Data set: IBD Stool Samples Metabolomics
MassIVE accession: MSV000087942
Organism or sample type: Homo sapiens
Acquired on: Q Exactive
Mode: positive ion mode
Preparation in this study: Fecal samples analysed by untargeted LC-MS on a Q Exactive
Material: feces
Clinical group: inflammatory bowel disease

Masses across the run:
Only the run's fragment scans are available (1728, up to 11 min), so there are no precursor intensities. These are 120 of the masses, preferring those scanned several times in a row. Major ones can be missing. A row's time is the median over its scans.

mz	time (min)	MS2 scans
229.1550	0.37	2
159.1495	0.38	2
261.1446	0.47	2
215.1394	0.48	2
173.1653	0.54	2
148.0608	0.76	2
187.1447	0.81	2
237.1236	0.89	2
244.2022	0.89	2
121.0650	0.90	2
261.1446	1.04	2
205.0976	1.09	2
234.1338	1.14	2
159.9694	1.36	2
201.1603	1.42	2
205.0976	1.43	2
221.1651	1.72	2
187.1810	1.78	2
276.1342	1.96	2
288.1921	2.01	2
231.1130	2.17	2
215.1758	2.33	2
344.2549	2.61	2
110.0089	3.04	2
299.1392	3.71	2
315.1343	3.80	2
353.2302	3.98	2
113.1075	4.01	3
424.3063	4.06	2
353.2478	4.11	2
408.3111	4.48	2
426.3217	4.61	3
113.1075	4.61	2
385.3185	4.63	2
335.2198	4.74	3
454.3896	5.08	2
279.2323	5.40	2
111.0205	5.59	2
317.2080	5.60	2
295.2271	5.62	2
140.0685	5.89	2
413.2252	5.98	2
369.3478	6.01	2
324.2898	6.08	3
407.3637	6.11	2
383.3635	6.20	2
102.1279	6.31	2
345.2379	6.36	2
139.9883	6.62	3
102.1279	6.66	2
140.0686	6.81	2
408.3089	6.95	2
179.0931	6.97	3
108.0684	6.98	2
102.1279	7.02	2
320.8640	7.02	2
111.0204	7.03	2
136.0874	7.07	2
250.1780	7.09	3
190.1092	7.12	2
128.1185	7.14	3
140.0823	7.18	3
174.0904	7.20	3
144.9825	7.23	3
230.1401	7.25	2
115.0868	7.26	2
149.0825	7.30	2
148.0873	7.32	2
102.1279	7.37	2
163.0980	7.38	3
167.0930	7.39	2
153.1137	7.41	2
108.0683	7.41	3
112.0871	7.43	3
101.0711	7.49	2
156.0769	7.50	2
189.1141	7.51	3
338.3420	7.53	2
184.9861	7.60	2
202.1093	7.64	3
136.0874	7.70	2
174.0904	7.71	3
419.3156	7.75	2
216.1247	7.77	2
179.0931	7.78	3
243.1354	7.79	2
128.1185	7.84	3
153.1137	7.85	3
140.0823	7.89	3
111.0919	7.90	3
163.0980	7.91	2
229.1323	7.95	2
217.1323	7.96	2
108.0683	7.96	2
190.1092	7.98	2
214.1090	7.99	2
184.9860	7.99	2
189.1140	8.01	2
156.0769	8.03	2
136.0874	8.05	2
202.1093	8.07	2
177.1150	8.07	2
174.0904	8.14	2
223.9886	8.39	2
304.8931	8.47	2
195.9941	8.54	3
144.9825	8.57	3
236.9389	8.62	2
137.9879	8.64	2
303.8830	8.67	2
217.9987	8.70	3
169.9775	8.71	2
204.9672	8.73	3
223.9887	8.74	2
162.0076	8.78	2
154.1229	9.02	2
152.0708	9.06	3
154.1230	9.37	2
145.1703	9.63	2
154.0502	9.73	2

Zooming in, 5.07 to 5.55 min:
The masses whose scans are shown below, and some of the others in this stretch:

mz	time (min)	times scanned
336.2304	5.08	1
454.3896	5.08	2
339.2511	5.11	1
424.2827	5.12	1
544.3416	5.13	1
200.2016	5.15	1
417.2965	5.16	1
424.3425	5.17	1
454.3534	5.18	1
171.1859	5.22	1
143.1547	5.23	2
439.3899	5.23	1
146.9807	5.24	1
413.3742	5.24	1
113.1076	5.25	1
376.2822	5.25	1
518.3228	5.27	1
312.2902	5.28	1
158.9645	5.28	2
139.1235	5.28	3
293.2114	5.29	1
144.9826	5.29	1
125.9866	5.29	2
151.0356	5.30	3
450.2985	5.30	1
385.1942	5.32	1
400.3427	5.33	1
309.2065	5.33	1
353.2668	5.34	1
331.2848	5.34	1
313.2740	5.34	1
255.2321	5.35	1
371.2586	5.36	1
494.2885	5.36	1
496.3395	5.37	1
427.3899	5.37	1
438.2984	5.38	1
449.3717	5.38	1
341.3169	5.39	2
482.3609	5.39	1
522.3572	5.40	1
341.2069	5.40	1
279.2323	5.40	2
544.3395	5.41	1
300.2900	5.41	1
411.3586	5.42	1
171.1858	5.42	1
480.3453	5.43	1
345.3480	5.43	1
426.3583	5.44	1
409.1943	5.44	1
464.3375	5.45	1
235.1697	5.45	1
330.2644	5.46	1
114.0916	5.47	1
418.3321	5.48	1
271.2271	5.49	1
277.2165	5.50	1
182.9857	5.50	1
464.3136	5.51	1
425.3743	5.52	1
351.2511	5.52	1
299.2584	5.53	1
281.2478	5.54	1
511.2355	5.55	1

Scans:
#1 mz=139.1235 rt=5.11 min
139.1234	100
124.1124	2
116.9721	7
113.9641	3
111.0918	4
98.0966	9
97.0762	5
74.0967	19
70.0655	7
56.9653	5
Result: Ion formula probably C8H15N2+. The call may need more than this one scan.
Assigned peaks: 70.0655 = C4H8N+ (C4H7N lost); 74.0967 = C4H12N+ (C4H3N lost); 97.0762 = C5H9N2+ (C3H6 lost); 98.0966 = C6H12N+ (C2H3N lost); 111.0918 = C6H11N2+ (C2H4 lost); 139.1234 = C8H15N2+ (precursor)

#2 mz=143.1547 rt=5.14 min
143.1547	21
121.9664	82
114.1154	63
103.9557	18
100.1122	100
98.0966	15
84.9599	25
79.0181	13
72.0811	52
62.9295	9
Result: The ion is C8H19N2+.
Assigned peaks: 72.0811 = C4H10N+ (C4H9N lost); 98.0966 = C6H12N+ (C2H7N lost); 100.1122 = C6H14N+ (C2H5N lost); 143.1547 = C8H19N2+ (precursor)

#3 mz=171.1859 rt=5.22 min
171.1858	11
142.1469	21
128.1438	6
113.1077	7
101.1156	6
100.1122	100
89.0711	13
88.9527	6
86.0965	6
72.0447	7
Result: Ion C10H23N2+, likely [M+H]+ of C10H22N2; structure open.
Assigned peaks: 86.0965 = C5H12N+ (C5H11N lost); 100.1122 = C6H14N+ (C4H9N lost); 113.1077 = C6H13N2+ (C4H10 lost); 128.1438 = C8H18N+ (C2H5N lost); 171.1858 = C10H23N2+ (precursor)
Structure candidates for C10H22N2 [M+H]+, most likely first: N,N,N',N'-tetraethylethene-1,2-diamine, CCN(C=CN(CC)CC)CC 17%; other 83%

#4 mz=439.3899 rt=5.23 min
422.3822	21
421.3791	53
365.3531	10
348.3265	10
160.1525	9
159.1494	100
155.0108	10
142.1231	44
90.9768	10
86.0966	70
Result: Ion formula probably C26H51N2O3+.
Assigned peaks: 86.0966 = C5H12N+; 142.1231 = C8H16NO+; 159.1494 = C8H19N2O+; 348.3265 = C23H42NO+ (C3H9NO2 lost); 365.3531 = C23H45N2O+ (C3H6O2 lost); 421.3791 = C26H49N2O2+ (H2O lost)

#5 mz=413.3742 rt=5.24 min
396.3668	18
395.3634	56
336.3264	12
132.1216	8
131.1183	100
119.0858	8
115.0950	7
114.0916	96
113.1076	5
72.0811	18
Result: Ion C24H49N2O3+, likely [M+H]+ of C24H48N2O3; structure open.
Assigned peaks: 72.0811 = C4H10N+; 113.1076 = C6H13N2+; 114.0916 = C6H12NO+; 119.0858 = C9H11+; 131.1183 = C6H15N2O+; 336.3264 = C22H42NO+ (C2H7NO2 lost); 395.3634 = C24H47N2O2+ (H2O lost)
Structure candidates for C24H48N2O3 [M+H]+, most likely first: CCCCCCC(O)CCCCCCCCCCC(=O)NCCCCNC(C)=O (in silico) 17%; other 83%

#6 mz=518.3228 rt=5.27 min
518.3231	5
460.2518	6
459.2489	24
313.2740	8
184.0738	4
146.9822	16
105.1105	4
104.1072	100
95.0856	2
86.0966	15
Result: C24H50NO7P, seen as [M+Na]+: LPC 16:0. Branching and the place of the chain on the backbone are not determined. Belongs to lysophosphatidylcholine.
Assigned peaks: 86.0966 = C5H12N+; 95.0856 = C7H11+; 104.1072 = C5H14NO+; 146.9822 = C2H5NaO4P+; 313.2740 = C19H37O3+; 459.2489 = C21H41NaO7P+ (C3H9N lost); 518.3231 = C24H50NNaO7P+ (precursor)

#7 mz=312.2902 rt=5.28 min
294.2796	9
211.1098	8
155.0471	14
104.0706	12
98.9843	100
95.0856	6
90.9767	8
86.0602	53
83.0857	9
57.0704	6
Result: Ion formula probably C19H38NO2+. Some main peaks are unassigned, so the spectrum may be mixed.

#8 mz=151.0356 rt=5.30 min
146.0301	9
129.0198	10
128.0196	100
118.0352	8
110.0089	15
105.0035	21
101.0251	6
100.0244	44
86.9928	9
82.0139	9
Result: Likely magnesium adduct ion: MgC5H7N2O2+.

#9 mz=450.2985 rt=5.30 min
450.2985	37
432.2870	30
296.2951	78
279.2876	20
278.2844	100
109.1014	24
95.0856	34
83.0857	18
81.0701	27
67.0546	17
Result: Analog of LPE O-18:2; mass difference -14.0157, -CH2. (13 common, 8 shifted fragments) That gives C22H44NO6P ([M+H]+). The formula is firmer than the structure.
Assigned peaks: 67.0546 = C5H7+; 81.0701 = C6H9+; 83.0857 = C6H11+; 95.0856 = C7H11+; 109.1014 = C8H13+; 278.2844 = C19H36N+ (C3H9O6P lost); 296.2951 = C19H38NO+ (C3H7O5P lost); 432.2870 = C22H43NO5P+ (H2O lost); 450.2985 = C22H45NO6P+ (precursor)

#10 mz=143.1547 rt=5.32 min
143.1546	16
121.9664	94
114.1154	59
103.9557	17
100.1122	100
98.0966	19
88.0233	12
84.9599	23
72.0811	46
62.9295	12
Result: Ion C8H19N2+, likely [M+H]+ of C8H18N2; structure open.
Assigned peaks: 72.0811 = C4H10N+ (C4H9N lost); 98.0966 = C6H12N+ (C2H7N lost); 100.1122 = C6H14N+ (C2H5N lost); 143.1546 = C8H19N2+ (precursor)

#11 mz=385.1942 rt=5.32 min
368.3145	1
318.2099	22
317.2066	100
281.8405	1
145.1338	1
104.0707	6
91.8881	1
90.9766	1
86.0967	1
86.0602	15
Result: By mass alone: 104.0707 C4H10NO2+, 86.0602 C4H8NO+. No formula scored well. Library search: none.

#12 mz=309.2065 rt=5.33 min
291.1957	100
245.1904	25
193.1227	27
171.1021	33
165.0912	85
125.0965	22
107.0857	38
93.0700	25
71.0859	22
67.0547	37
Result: Ion C18H29O4+, likely [M+H]+ of C18H28O4; structure open.
Assigned peaks: 67.0547 = C5H7+; 71.0859 = C5H11+; 93.0700 = C7H9+; 107.0857 = C8H11+; 125.0965 = C8H13O+ (C10H16O3 lost); 165.0912 = C10H13O2+ (C8H16O2 lost); 171.1021 = C9H15O3+ (C9H14O lost); 193.1227 = C12H17O2+ (C6H12O2 lost); 245.1904 = C17H25O+ (CH2O2 + H2O lost); 291.1957 = C18H27O3+ (H2O lost)

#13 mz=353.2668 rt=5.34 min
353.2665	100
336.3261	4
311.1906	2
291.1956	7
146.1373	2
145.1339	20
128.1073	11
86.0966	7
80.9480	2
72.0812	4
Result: By mass alone: 145.1339 C7H17N2O+, 128.1073 C7H14NO+, 86.0966 C5H12N+, 72.0812 C4H10N+. No formula scored well. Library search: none.

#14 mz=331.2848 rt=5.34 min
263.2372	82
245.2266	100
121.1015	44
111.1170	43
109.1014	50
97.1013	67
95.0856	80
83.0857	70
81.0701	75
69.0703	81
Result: Ion C19H39O4+, likely [M+H]+ of C19H38O4; structure open. Class: Fatty Acyls.
Assigned peaks: 69.0703 = C5H9+; 81.0701 = C6H9+; 83.0857 = C6H11+; 95.0856 = C7H11+; 97.1013 = C7H13+; 109.1014 = C8H13+; 111.1170 = C8H15+; 121.1015 = C9H13+; 245.2266 = C18H29+; 263.2372 = C18H31O+
Structure candidates for C19H38O4 [M+H]+, most likely first: methyl 9,18-dihydroxyoctadecanoate, COC(=O)CCCCCCCC(O)CCCCCCCCCO 18%; methyl 10,18-dihydroxyoctadecanoate, COC(=O)CCCCCCCCC(O)CCCCCCCCO 16%; methyl 9,10-dihydroxyoctadecanoate, CCCCCCCCC(O)C(O)CCCCCCCC(=O)OC 4%; other 62%

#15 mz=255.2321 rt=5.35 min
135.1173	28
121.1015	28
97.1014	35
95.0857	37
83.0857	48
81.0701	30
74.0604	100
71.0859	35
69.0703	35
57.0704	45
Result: The ion is C16H31O2+. Class: Fatty Acyls.
Assigned peaks: 57.0704 = C4H9+ (C12H22O2 lost); 69.0703 = C5H9+ (C11H22O2 lost); 71.0859 = C5H11+ (C11H20O2 lost); 81.0701 = C6H9+ (C10H22O2 lost); 83.0857 = C6H11+ (C10H20O2 lost); 95.0857 = C7H11+ (C9H20O2 lost); 97.1014 = C7H13+ (C9H18O2 lost); 121.1015 = C9H13+; 135.1173 = C10H15+

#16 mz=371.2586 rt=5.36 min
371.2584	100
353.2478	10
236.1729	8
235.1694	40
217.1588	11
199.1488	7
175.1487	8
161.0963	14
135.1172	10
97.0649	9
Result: Likely 3-oxochola-4,6-dien-24-oate, CC(CCC(=O)O)C1CCC2C3C=CC4=CC(=O)CCC4(C)C3CCC12C (C24H34O3, [M+H]+).
Assigned peaks: 97.0649 = C6H9O+; 135.1172 = C10H15+; 161.0963 = C11H13O+; 175.1487 = C13H19+ (C11H16O3 lost); 199.1488 = C15H19+ (C9H16O3 lost); 217.1588 = C15H21O+ (C9H14O2 lost); 235.1694 = C15H23O2+ (C9H12O lost); 353.2478 = C24H33O2+ (H2O lost); 371.2584 = C24H35O3+ (precursor)
Structure candidates for C24H34O3 [M+H]+, most likely first: 3-oxochola-4,6-dien-24-oate, CC(CCC(=O)O)C1CCC2C3C=CC4=CC(=O)CCC4(C)C3CCC12C 85%; C=CCC1CC2=CC(=O)CCC2(C)C2CCC3(C)C(CC(=O)O)CCC3C12 3%; other 12%

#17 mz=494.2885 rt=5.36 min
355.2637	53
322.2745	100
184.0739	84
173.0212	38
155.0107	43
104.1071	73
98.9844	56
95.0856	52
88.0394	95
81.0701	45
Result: Tentatively the lipid LPS O-17:2 (C23H44NO8P, [M+H]+).
Assigned peaks: 81.0701 = C6H9+; 88.0394 = C3H6NO2+; 95.0856 = C7H11+; 98.9844 = H4O4P+; 104.1071 = C5H14NO+; 155.0107 = C3H8O5P+; 173.0212 = C3H10O6P+; 184.0739 = C5H15NO4P+; 322.2745 = C20H36NO2+ (C3H9O6P lost)

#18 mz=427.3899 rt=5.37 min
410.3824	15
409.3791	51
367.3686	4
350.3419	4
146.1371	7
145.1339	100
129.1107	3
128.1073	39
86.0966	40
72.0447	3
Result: Ion C25H51N2O3+, likely [M+H]+ of C25H50N2O3; structure open.
Assigned peaks: 86.0966 = C5H12N+; 128.1073 = C7H14NO+; 145.1339 = C7H17N2O+; 350.3419 = C23H44NO+ (C2H7NO2 lost); 409.3791 = C25H49N2O2+ (H2O lost)
Structure candidates for C25H50N2O3 [M+H]+, most likely first: CCCCCCC(O)CCCCCCCCCCC(=O)NCCCCCNC(C)=O (in silico) 13%; other 87%

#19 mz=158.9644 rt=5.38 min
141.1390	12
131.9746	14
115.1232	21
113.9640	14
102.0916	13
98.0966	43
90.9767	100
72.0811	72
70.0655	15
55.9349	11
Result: Reads as salt cluster ion. This scan alone may not settle the call.

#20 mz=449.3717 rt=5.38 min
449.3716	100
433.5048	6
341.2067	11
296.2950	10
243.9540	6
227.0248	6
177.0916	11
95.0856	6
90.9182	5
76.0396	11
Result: Elutes with scan 18, and the two masses fit one molecule, C25H50N2O3, as [M+H]+ there and [M+Na]+ here. The ion is then C25H50N2NaO3+.

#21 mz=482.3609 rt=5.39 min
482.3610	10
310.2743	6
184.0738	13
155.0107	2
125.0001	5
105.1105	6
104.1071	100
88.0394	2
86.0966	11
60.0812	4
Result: LPC O-16:0, C24H52NO6P, [M+H]+ (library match). Branching and the place of the chain on the backbone are not determined. Compound class: ether lysophosphatidylcholine.
Assigned peaks: 60.0812 = C3H10N+; 86.0966 = C5H12N+; 104.1071 = C5H14NO+; 125.0001 = C2H6O4P+; 184.0738 = C5H15NO4P+; 482.3610 = C24H53NO6P+ (precursor)

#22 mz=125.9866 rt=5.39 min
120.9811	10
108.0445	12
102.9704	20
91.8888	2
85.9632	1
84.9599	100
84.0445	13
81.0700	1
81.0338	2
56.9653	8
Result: Likely calcium adduct ion: CaC3H4NO2+.

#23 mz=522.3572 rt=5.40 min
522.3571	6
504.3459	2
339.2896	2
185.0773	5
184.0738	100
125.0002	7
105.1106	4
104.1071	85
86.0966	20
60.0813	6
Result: [M+H]+ of LPC 18:1, C26H52NO7P (rule-based lipid annotation). Double-bond position and branching are not determined.
Assigned peaks: 60.0813 = C3H10N+; 86.0966 = C5H12N+; 104.1071 = C5H14NO+; 125.0002 = C2H6O4P+; 184.0738 = C5H15NO4P+; 522.3571 = C26H53NO7P+ (precursor)

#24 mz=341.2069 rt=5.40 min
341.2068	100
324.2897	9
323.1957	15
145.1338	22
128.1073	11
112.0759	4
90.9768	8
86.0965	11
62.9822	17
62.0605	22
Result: Precursor loses H2O to 323.1957. By mass alone: 145.1338 C7H17N2O+, 128.1073 C7H14NO+, 112.0759 C6H10NO+, 86.0965 C5H12N+, 62.0605 C2H8NO+. No formula scored well. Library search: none.

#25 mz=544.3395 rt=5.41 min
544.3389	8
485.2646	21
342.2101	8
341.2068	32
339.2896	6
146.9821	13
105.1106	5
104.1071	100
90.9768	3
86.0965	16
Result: Appears at about the same time as scan 23, and together they fit one molecule, C26H52NO7P, as [M+H]+ there and [M+Na]+ here. The ion is then C26H52NNaO7P+.
Assigned peaks: 86.0965 = C5H12N+; 104.1071 = C5H14NO+; 146.9821 = C2H5NaO4P+; 339.2896 = C21H39O3+; 485.2646 = C23H43NaO7P+ (C3H9N lost); 544.3389 = C26H52NNaO7P+ (precursor)

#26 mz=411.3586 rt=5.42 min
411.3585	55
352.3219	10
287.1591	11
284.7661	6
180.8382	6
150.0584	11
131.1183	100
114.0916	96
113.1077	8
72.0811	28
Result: Ion C24H47N2O3+, likely [M+H]+ of C24H46N2O3; structure open.
Assigned peaks: 72.0811 = C4H10N+; 113.1077 = C6H13N2+; 114.0916 = C6H12NO+; 131.1183 = C6H15N2O+; 352.3219 = C22H42NO2+ (C2H5NO lost); 411.3585 = C24H47N2O3+ (precursor)

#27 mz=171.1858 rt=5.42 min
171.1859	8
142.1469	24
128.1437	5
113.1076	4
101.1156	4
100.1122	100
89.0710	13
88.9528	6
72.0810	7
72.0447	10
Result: Ion C10H23N2+, likely [M+H]+ of C10H22N2; structure open.
Assigned peaks: 72.0810 = C4H10N+ (C6H13N lost); 100.1122 = C6H14N+ (C4H9N lost); 113.1076 = C6H13N2+ (C4H10 lost); 128.1437 = C8H18N+ (C2H5N lost); 171.1859 = C10H23N2+ (precursor)
Structure candidates for C10H22N2 [M+H]+, most likely first: N,N,N',N'-tetraethylethene-1,2-diamine, CCN(C=CN(CC)CC)CC 17%; other 83%

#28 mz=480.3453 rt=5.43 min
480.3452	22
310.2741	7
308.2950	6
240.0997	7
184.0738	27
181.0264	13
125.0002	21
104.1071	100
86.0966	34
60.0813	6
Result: The ion is C24H51NO6P+. Class: Glycerophospholipids.
Assigned peaks: 60.0813 = C3H10N+; 86.0966 = C5H12N+; 104.1071 = C5H14NO+; 125.0002 = C2H6O4P+; 181.0264 = C5H10O5P+; 184.0738 = C5H15NO4P+; 240.0997 = C8H19NO5P+; 308.2950 = C20H38NO+; 310.2741 = C19H36NO2+; 480.3452 = C24H51NO6P+ (precursor)

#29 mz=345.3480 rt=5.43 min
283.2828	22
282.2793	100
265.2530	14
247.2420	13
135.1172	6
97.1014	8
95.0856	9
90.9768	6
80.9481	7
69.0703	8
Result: Ion formula probably C20H45N2O2+. This ion alone may not settle the call.
Assigned peaks: 69.0703 = C5H9+; 95.0856 = C7H11+; 97.1014 = C7H13+; 135.1172 = C10H15+; 282.2793 = C18H36NO+

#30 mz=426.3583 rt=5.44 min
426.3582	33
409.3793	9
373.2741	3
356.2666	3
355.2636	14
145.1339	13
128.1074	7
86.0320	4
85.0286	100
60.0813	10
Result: acylcarnitine; CAR 18:1; C25H47NO4; [M+H]+. Double-bond position and branching are not determined.
Assigned peaks: 60.0813 = C3H10N+; 85.0286 = C4H5O2+; 128.1074 = C7H14NO+; 426.3582 = C25H48NO4+ (precursor)

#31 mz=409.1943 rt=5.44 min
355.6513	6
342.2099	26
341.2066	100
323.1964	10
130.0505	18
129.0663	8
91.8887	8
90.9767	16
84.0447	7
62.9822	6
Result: By mass alone: 130.0505 C5H8NO3+, 129.0663 C5H9N2O2+, 84.0447 C4H6NO+. No formula scored well. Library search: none.

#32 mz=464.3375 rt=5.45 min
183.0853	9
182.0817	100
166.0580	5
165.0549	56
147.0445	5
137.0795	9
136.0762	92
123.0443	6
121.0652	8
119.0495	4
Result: Ion C27H46NO5+, likely [M+H]+ of C27H45NO5; structure open. Class: Carboxylic acids and derivatives.
Assigned peaks: 119.0495 = C8H7O+; 121.0652 = C8H9O+; 123.0443 = C7H7O2+; 136.0762 = C8H10NO+; 147.0445 = C9H7O2+; 165.0549 = C9H9O3+; 182.0817 = C9H12NO3+

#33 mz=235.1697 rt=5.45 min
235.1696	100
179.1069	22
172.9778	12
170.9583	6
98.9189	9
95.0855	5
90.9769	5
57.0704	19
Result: Likely 3,5-Ditert-butyl-4-hydroxybenzaldehyde, CC(C)(C)c1cc(C=O)cc(C(C)(C)C)c1O (C15H22O2, [M+H]+).
Assigned peaks: 57.0704 = C4H9+ from *C(C)(C)C; 95.0855 = C7H11+ (C8H12O2 lost); 179.1069 = C11H15O2+ from *c1cc(C=O)cc(C(C)(C)C)c1O; 235.1696 = C15H23O2+ (precursor)
Structure candidates for C15H22O2 [M+H]+, most likely first: 3,5-Ditert-butyl-4-hydroxybenzaldehyde, CC(C)(C)c1cc(C=O)cc(C(C)(C)C)c1O 84%; 3,5-Di-tert-butylsalicylaldehyde, CC(C)(C)c1cc(C=O)c(O)c(C(C)(C)C)c1 8%; other 8%

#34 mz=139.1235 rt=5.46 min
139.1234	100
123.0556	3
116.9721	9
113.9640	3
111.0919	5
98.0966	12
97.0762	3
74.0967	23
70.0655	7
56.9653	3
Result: Ion formula probably C8H15N2+. The call may need more than this one scan.
Assigned peaks: 70.0655 = C4H8N+ (C4H7N lost); 74.0967 = C4H12N+ (C4H3N lost); 97.0762 = C5H9N2+ (C3H6 lost); 98.0966 = C6H12N+ (C2H3N lost); 111.0919 = C6H11N2+ (C2H4 lost); 139.1234 = C8H15N2+ (precursor)

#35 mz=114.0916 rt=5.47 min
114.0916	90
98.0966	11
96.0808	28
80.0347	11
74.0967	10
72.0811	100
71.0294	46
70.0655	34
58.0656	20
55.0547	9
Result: Ion C6H12NO+, likely [M+H]+ of C6H11NO; structure open.
Assigned peaks: 55.0547 = C4H7+ (C2H5NO lost); 58.0656 = C3H8N+ (C3H4O lost); 70.0655 = C4H8N+ (C2H4O lost); 72.0811 = C4H10N+ (C2H2O lost); 96.0808 = C6H10N+ (H2O lost); 114.0916 = C6H12NO+ (precursor)
Structure candidates for C6H11NO [M+H]+, most likely first: 3-iminohexan-2-one, CCCC(=N)C(C)=O 8%; 2-Acetylpyrrolidine, CC(=O)C1CCCN1 5%; 5-iminohexan-2-one, CC(=N)CCC(C)=O 3%; other 84%

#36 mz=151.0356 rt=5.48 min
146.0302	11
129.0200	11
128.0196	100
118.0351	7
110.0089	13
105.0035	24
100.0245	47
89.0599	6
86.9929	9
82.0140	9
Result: Likely magnesium adduct ion: MgC5H7N2O2+.

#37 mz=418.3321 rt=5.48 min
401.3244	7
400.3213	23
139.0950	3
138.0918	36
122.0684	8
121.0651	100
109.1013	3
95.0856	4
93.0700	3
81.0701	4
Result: Ion C26H44NO3+, likely [M+H]+ of C26H43NO3; structure open.
Assigned peaks: 81.0701 = C6H9+; 95.0856 = C7H11+; 121.0651 = C8H9O+; 138.0918 = C8H12NO+; 400.3213 = C26H42NO2+ (H2O lost)

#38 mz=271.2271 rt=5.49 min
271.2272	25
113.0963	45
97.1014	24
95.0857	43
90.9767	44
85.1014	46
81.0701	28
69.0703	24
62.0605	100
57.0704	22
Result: Ion C16H31O3+, likely [M+H]+ of C16H30O3; structure open. Class: Fatty Acyls.
Assigned peaks: 57.0704 = C4H9+; 69.0703 = C5H9+; 81.0701 = C6H9+ (C10H22O3 lost); 85.1014 = C6H13+ (C10H18O3 lost); 95.0857 = C7H11+ (C9H20O3 lost); 97.1014 = C7H13+ (C9H18O3 lost); 113.0963 = C7H13O+ (C9H18O2 lost); 271.2272 = C16H31O3+ (precursor)

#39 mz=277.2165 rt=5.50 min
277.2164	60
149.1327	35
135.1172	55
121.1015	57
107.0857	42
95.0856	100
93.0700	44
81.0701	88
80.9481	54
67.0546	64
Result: The ion is C18H29O2+. Class: Fatty Acyls.
Assigned peaks: 67.0546 = C5H7+; 81.0701 = C6H9+ (C12H20O2 lost); 93.0700 = C7H9+ (C11H20O2 lost); 95.0856 = C7H11+ (C11H18O2 lost); 107.0857 = C8H11+ (C10H18O2 lost); 121.1015 = C9H13+ (C9H16O2 lost); 135.1172 = C10H15+ (C8H14O2 lost); 149.1327 = C11H17+ (C7H12O2 lost); 277.2164 = C18H29O2+ (precursor)

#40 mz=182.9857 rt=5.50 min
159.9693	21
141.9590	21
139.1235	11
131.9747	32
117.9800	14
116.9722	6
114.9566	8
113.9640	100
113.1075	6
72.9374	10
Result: Reads as inorganic or metal-containing ion.

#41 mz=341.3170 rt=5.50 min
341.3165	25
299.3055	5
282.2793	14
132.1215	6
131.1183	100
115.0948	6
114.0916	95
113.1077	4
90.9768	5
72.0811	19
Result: Ion C20H41N2O2+, likely [M+H]+ of C20H40N2O2; structure open. Class: Carboximidic acids and derivatives.
Assigned peaks: 72.0811 = C4H10N+; 113.1077 = C6H13N2+; 114.0916 = C6H12NO+; 131.1183 = C6H15N2O+; 282.2793 = C18H36NO+ (C2H5NO lost); 299.3055 = C18H39N2O+ (C2H2O lost); 341.3165 = C20H41N2O2+ (precursor)
Structure candidates for C20H40N2O2 [M+H]+, most likely first: N-Acetyl-Myristoyl-Putrescine, CCCCCCCCCCCCCC(=O)NCCCCNC(C)=O (in silico) 9%; other 91%

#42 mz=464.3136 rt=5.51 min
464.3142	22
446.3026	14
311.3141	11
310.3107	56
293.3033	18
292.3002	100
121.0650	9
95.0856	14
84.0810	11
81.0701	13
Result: Comes out with scan 30, and together they fit one molecule, C25H47NO4, as [M+H]+ there and [M+K]+ here. Going by this scan only: Level 3: C23H46NO6P | [M+H]+ | LPE O-18:2 or isomer. (ether lysophosphatidylethanolamine).
Assigned peaks: 81.0701 = C6H9+; 84.0810 = C5H10N+; 95.0856 = C7H11+; 292.3002 = C20H38N+ (C3H9O6P lost); 310.3107 = C20H40NO+ (C3H7O5P lost); 446.3026 = C23H45NO5P+ (H2O lost); 464.3142 = C23H47NO6P+ (precursor)

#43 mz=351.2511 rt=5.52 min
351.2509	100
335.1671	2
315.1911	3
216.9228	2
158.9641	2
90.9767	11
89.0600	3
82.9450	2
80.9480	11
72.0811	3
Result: Ion formula probably C19H36NaO4+. This scan alone may not settle the call.

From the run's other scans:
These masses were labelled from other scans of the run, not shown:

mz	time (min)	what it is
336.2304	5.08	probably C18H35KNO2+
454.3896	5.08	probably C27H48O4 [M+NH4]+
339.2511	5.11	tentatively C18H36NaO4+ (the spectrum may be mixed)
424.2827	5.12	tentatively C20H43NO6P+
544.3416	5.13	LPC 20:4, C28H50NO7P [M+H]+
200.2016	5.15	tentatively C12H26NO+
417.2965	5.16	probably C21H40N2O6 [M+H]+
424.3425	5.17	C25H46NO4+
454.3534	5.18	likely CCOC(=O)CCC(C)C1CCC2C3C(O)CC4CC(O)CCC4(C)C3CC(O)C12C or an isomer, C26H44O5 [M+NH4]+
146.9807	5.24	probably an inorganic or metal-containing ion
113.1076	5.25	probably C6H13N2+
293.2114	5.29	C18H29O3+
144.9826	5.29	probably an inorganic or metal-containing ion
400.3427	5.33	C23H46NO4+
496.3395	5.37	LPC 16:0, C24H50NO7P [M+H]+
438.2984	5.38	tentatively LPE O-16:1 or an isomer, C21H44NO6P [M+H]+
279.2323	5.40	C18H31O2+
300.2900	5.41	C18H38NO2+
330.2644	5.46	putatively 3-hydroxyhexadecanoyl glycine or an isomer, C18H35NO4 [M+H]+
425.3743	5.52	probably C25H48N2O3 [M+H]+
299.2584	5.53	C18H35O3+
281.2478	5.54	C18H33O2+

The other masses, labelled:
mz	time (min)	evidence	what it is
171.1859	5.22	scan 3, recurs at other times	probably C10H22N2 [M+H]+ (perhaps background, or a peak's tail)
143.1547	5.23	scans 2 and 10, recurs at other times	probably C8H18N2 [M+H]+ (perhaps background, or a peak's tail)
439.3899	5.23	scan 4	tentatively C26H51N2O3+
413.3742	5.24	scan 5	probably C24H48N2O3 [M+H]+
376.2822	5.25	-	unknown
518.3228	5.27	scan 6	putatively LPC 16:0, C24H50NO7P [M+Na]+
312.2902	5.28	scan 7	tentatively C19H38NO2+ (the spectrum may be mixed)
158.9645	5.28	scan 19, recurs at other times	probably a salt cluster ion (perhaps background, or a peak's tail)
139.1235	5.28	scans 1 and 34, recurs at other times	tentatively C8H15N2+ (perhaps background, or a peak's tail)
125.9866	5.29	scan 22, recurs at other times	probably a calcium adduct ion (perhaps background, or a peak's tail)
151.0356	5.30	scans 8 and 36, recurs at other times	probably a magnesium adduct ion (perhaps background, or a peak's tail)
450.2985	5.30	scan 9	probably C22H44NO6P [M+H]+
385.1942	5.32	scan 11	unknown
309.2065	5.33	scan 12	probably C18H28O4 [M+H]+
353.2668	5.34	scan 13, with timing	probably [M+Na]+ of the molecule that gives 331.2848 (C19H38O4)
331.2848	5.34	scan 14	probably C19H38O4 [M+H]+
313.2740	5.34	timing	probably [M+H-H2O]+ of the molecule that gives 331.2848 (C19H38O4)
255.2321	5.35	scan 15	C16H31O2+
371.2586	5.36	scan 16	likely 3-oxochola-4,6-dien-24-oate, C24H34O3 [M+H]+
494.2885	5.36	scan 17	tentatively LPS O-17:2, C23H44NO8P [M+H]+
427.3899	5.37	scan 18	probably C25H50N2O3 [M+H]+
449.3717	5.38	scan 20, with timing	probably [M+Na]+ of the molecule that gives 427.3899 (C25H50N2O3)
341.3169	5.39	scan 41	probably C20H40N2O2 [M+H]+
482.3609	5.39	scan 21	putatively LPC O-16:0, C24H52NO6P [M+H]+
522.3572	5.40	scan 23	LPC 18:1, C26H52NO7P [M+H]+
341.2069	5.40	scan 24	unknown
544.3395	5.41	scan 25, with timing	probably [M+Na]+ of the molecule that gives 522.3572 (LPC 18:1)
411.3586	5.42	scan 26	probably C24H46N2O3 [M+H]+
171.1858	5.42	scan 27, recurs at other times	probably C10H22N2 [M+H]+ (perhaps background, or a peak's tail)
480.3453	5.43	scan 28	C24H51NO6P+
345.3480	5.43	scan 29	tentatively C20H45N2O2+
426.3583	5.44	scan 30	CAR 18:1, C25H47NO4 [M+H]+
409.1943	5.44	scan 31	unknown
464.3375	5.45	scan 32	probably C27H45NO5 [M+H]+
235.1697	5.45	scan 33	likely 3,5-Ditert-butyl-4-hydroxybenzaldehyde, C15H22O2 [M+H]+, usually a lab contaminant
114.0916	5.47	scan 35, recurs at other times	probably C6H11NO [M+H]+ (perhaps background, or a peak's tail)
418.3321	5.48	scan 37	probably C26H43NO3 [M+H]+
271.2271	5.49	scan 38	probably C16H30O3 [M+H]+
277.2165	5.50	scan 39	C18H29O2+
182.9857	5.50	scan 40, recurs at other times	probably an inorganic or metal-containing ion (perhaps background, or a peak's tail)
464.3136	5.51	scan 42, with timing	tentatively LPE O-18:2 or an isomer, C23H46NO6P [M+H]+, though it may just be [M+K]+ of the molecule that gives 426.3583 (CAR 18:1)
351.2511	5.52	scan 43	tentatively C19H36NaO4+
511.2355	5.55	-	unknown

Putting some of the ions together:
- At 5.34 min, 3 masses probably come from one molecule, C19H38O4: 331.2848 [M+H]+, 353.2668 [M+Na]+ and 313.2740 [M+H-H2O]+.
- At 5.37 min, 2 masses probably come from one molecule, C25H50N2O3: 427.3899 [M+H]+ and 449.3717 [M+Na]+.
- At 5.40 min, 2 masses probably come from one molecule, LPC 18:1 (C26H52NO7P): 522.3572 [M+H]+ and 544.3395 [M+Na]+.